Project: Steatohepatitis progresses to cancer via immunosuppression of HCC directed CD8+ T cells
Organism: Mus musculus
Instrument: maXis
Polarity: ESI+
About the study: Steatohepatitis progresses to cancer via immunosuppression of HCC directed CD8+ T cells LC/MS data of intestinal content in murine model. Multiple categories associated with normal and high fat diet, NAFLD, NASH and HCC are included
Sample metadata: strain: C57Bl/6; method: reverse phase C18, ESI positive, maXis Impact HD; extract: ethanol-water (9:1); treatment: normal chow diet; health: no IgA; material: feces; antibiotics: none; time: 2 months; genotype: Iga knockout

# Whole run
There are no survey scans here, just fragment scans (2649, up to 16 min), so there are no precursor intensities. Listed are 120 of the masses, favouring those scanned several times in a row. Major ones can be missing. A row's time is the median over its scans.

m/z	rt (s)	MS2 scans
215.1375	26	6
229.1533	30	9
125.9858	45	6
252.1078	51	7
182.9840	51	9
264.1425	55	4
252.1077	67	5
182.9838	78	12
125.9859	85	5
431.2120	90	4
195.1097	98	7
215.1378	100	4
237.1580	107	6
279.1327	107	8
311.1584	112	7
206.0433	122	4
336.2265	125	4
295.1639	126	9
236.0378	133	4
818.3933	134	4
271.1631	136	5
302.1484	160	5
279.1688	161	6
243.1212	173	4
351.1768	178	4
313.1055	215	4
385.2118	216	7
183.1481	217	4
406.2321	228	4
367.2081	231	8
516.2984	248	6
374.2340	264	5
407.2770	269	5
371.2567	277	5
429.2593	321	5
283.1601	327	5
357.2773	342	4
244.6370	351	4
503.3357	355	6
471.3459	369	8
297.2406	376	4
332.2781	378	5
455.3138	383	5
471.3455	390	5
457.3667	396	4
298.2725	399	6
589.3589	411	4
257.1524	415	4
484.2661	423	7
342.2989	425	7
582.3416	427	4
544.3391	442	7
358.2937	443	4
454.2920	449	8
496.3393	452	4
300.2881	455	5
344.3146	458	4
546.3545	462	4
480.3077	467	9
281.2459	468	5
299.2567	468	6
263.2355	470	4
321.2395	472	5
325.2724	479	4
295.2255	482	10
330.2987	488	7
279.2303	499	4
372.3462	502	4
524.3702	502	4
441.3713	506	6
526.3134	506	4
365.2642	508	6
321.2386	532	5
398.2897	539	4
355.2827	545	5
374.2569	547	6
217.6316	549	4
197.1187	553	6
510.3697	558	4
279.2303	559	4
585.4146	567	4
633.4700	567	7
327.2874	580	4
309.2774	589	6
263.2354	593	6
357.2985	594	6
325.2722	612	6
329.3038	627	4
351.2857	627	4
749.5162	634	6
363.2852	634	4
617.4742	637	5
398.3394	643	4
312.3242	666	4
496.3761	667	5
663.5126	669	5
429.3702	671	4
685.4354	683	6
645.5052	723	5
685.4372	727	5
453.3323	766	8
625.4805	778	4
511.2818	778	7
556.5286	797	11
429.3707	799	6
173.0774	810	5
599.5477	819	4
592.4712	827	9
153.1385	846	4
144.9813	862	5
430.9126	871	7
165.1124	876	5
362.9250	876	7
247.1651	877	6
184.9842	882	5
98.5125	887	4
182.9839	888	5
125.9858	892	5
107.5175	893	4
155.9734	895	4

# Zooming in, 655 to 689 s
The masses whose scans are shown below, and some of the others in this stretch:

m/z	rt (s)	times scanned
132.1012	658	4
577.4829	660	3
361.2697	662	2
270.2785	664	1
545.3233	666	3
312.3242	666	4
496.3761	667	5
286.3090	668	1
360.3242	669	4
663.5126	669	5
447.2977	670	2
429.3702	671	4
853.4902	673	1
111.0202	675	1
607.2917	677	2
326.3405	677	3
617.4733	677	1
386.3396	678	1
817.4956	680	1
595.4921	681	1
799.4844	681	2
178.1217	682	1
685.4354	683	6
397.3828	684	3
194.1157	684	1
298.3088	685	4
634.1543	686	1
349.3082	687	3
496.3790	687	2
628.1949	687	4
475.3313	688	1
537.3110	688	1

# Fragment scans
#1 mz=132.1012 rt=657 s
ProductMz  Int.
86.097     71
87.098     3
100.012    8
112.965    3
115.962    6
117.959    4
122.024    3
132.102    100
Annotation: Tentatively Leucine, CC(C)CC(N)C(=O)O or a related isomer (C6H13NO2, [M+H]+). (p = 0.51). Likely class: Carboxylic acids and derivatives.
Fragment ions: 132.102 C6H14NO2+ precursor; 86.097 C5H12N+

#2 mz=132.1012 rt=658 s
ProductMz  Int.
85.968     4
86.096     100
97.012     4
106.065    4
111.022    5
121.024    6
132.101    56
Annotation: C6H14NO2+; most likely C6H13NO2 as [M+H]+. No structure assigned. (p = 0.93). Likely class: Carboxylic acids and derivatives. A better scan would help confirm this.
Fragment ions: 132.101 C6H14NO2+ precursor; 86.096 C5H12N+
Chance of each structure for C6H13NO2 [M+H]+: Leucine, CC(C)CC(N)C(=O)O, p=47%; Isoleucine, CCC(C)C(N)C(=O)O, p=6%; none of these, p=47%

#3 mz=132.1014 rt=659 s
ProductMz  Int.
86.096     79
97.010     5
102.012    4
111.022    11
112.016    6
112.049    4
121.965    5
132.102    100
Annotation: Tentatively Leucine, CC(C)CC(N)C(=O)O or a related isomer (C6H13NO2, [M+H]+). (p = 0.58). Likely class: Carboxylic acids and derivatives. A better scan would help confirm this.
Fragment ions: 132.102 C6H14NO2+ precursor; 86.096 C5H12N+

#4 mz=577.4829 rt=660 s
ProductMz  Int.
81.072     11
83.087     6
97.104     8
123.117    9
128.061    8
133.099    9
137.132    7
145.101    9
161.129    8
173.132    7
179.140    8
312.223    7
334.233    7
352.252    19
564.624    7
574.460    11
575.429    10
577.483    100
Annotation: Best ion formula, uncertain: C36H65O5+. A better scan would help confirm this.

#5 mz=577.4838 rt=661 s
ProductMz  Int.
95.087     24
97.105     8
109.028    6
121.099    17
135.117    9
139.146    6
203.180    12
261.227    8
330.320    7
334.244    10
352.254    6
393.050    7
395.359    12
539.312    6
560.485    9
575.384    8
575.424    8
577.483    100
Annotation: Best ion formula, uncertain: C36H65O5+. A better scan would help confirm this.

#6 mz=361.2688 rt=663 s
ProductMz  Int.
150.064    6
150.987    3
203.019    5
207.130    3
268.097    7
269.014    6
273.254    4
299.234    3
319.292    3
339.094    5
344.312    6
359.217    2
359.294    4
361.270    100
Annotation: Best ion formula, uncertain: C23H37O3+. Possibly formed in the source.

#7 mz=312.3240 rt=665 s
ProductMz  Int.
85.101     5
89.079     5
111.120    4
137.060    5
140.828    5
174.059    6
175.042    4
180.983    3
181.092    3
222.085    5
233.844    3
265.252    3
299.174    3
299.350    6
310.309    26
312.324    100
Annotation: Best ion formula, uncertain: C20H42NO+.

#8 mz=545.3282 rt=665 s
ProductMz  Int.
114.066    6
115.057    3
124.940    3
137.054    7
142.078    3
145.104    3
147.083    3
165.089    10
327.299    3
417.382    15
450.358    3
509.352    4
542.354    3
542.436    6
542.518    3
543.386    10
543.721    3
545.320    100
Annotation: Mass differences fit HCl to 509.352. No formula scored well. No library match.

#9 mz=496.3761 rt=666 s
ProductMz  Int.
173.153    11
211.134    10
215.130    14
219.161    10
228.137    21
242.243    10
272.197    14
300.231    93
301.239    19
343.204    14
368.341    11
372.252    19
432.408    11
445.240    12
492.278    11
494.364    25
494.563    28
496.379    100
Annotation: The ion is C32H50NO3+. A better scan would help confirm this. (p = 0.90).
Fragment ions: 496.379 C32H50NO3+ precursor; 372.252 C23H34NO3+; 300.231 C20H30NO+; 272.197 C18H26NO+; 228.137 C15H18NO+; 173.153 C10H21O2+

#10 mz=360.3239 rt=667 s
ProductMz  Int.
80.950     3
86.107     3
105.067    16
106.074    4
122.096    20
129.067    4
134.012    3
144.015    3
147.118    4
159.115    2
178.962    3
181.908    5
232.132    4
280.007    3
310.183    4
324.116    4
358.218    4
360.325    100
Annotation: C24H42NO+; most likely C24H41NO as [M+H]+. No structure assigned.

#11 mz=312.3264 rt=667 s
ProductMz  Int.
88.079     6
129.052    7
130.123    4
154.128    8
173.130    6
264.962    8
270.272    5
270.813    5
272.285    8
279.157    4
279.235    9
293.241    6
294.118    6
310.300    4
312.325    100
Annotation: Best ion formula, uncertain: C20H42NO+. A better scan would help confirm this.

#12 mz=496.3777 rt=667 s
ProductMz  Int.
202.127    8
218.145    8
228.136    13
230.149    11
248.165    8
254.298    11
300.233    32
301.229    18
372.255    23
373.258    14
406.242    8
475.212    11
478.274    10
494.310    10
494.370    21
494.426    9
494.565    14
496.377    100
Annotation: Best ion formula, uncertain: C32H50NO3+. A better scan would help confirm this.

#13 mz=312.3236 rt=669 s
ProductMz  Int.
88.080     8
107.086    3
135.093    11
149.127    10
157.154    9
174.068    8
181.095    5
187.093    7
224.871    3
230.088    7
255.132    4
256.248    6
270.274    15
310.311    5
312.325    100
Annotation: The ion is C20H42NO+. A better scan would help confirm this.

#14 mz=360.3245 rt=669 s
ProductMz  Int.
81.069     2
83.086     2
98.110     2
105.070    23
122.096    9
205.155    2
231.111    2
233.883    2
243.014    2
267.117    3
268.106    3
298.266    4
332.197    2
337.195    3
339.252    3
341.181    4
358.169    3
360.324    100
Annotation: Tentatively C16 0 N-Acyl 2-phenylethylamine, CCCCCCCCCCCCCCCC(=O)NCCc1ccccc1 or a related isomer (C24H41NO, [M+H]+). (p = 0.58).
Fragment ions: 360.324 C24H42NO+ precursor; 205.155 C14H21O+; 122.096 C8H12N+; 105.070 C8H9+; 83.086 C6H11+; 81.069 C6H9+
Chance of each structure for C24H41NO [M+H]+: C16 0 N-Acyl 2-phenylethylamine, CCCCCCCCCCCCCCCC(=O)NCCc1ccccc1, p=43%; N-[(4-methylphenyl)methyl]hexadecanamide, CCCCCCCCCCCCCCCC(=O)NCc1ccc(C)cc1, p=9%; none of these, p=48%

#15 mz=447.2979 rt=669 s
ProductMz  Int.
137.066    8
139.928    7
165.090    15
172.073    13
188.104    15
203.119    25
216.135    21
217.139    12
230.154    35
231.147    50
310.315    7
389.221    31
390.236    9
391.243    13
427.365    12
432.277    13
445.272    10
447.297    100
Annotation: Ranked ion formulas (unconfirmed): C21H43N4O4S+, score 0.18. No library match.

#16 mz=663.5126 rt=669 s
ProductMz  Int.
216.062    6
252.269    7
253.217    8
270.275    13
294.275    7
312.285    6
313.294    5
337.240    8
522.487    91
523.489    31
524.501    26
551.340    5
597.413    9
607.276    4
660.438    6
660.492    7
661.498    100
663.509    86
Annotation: Ranked ion formulas (unconfirmed): C35H71N2O9+, score 0.23. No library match.

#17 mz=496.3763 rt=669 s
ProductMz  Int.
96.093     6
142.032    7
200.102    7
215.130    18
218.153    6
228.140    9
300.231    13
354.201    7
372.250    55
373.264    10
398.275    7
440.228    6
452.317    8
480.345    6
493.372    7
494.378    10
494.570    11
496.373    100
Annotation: Best ion formula, uncertain: C32H50NO3+. A better scan would help confirm this. (p = 0.86).
Fragment ions: 496.373 C32H50NO3+ precursor; 480.345 C31H46NO3+; 452.317 C29H42NO3+; 372.250 C23H34NO3+; 354.201 C22H28NO3+; 300.231 C20H30NO+; 218.153 C14H20NO+

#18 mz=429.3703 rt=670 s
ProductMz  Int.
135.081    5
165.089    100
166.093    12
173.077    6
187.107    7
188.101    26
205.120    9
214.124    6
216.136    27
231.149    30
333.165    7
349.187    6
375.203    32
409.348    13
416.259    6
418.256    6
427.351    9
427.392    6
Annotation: Best ion formula, uncertain: C29H49O2+. Much of the strong signal is not assigned to this ion.

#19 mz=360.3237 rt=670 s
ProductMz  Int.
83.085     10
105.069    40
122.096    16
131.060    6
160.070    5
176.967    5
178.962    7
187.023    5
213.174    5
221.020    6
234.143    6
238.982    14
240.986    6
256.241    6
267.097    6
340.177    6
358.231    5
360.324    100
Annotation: C24H42NO+; most likely C24H41NO as [M+H]+. No structure assigned.

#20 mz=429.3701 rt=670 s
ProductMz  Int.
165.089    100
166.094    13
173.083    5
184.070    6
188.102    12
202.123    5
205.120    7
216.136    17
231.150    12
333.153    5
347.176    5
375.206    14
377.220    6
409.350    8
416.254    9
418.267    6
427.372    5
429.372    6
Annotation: Best ion formula, uncertain: C29H49O2+. (p = 0.61).
Fragment ions: 429.372 C29H49O2+ precursor; 205.120 C13H17O2+; 165.089 C10H13O2+

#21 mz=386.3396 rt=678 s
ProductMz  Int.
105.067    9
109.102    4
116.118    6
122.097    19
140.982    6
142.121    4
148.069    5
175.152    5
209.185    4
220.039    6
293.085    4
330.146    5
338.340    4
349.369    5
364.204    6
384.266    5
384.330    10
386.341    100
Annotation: Best ion formula, uncertain: C26H44NO+.

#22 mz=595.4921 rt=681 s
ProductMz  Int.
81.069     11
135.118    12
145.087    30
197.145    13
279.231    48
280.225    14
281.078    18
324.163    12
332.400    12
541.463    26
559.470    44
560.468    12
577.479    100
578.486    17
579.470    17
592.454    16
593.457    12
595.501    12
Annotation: Best ion formula, uncertain: C36H67O6+. (p = 0.82).
Fragment ions: 577.479 C36H65O5+; 559.470 C36H63O4+; 541.463 C36H61O3+; 279.231 C18H31O2+; 81.069 C6H9+

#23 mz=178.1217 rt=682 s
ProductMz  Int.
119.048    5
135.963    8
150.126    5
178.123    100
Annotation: C11H16NO+; most likely C11H15NO as [M+H]+. No structure assigned. (p = 0.86).
Fragment ions: 178.123 C11H16NO+ precursor; 150.126 C10H16N+; 119.048 C8H7O+
Chance of each structure for C11H15NO [M+H]+: 3-methyl-8-methylidene-2-azaspiro[4.5]dec-2-en-4-one, C=C1CCC2(CC1)CN=C(C)C2=O, p=14%; none of these, p=86%

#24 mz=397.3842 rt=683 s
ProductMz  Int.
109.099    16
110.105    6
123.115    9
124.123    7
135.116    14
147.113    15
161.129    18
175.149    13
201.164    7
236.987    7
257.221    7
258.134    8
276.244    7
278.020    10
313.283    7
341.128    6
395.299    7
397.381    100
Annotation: The ion is C29H49+. A better scan would help confirm this.

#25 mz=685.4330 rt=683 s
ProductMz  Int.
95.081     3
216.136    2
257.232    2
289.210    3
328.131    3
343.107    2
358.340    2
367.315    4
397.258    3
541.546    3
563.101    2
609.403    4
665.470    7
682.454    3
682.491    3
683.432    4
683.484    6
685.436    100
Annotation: The ion is C42H63NaO4P+. Another ion of the same compound would help confirm this.

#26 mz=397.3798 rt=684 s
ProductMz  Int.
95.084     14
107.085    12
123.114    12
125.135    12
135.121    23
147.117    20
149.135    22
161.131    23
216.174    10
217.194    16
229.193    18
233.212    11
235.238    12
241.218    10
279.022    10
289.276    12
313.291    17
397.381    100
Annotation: Best ion formula, uncertain: C29H49+.

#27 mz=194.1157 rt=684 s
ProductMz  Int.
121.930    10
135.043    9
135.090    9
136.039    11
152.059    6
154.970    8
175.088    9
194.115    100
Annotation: Best ion formula, uncertain: C11H16NO2+. A better scan would help confirm this.

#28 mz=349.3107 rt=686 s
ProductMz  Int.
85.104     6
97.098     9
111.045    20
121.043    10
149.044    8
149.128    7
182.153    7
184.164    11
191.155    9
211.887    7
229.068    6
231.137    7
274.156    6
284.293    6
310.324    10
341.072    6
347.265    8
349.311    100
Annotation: Best ion formula, uncertain: C23H41O2+. A better scan would help confirm this.

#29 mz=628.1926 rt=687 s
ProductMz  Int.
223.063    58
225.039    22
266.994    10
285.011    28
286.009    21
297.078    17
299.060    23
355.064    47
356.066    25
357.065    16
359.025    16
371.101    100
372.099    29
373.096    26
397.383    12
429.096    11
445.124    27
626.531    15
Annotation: Reads as siloxane background ion. (p = 0.95)

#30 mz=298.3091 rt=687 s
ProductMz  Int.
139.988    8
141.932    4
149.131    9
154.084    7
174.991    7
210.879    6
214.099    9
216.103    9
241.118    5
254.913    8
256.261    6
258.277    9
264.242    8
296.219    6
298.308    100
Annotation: Best ion formula, uncertain: C19H40NO+.

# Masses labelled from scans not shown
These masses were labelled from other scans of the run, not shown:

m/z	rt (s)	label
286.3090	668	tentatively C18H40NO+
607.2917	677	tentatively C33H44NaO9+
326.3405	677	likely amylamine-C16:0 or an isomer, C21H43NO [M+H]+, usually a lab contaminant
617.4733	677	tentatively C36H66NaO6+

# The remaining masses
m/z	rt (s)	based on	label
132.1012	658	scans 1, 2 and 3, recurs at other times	tentatively Leucine or an isomer, C6H13NO2 [M+H]+ (perhaps background, or a peak's tail)
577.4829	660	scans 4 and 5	tentatively C36H65O5+
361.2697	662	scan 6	tentatively C23H37O3+
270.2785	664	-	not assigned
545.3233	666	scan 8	not assigned
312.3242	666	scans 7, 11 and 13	tentatively C20H42NO+
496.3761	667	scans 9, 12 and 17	probably C32H50NO3+
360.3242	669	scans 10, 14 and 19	tentatively C16 0 N-Acyl 2-phenylethylamine or an isomer, C24H41NO [M+H]+
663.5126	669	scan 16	not assigned
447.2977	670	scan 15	not assigned
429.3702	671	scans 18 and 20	tentatively C29H49O2+ (the spectrum may be mixed)
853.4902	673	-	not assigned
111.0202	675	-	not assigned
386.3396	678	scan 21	tentatively C26H44NO+
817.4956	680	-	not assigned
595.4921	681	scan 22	tentatively C36H67O6+
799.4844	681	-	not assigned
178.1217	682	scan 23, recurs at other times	probably C11H15NO [M+H]+ (perhaps background, or a peak's tail)
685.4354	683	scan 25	probably C42H63NaO4P+
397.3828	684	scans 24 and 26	probably C29H49+
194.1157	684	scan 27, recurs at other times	tentatively C11H16NO2+ (perhaps background, or a peak's tail)
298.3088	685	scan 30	tentatively C19H40NO+
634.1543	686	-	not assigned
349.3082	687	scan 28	tentatively C23H41O2+
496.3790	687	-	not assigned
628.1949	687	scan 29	probably a siloxane background ion
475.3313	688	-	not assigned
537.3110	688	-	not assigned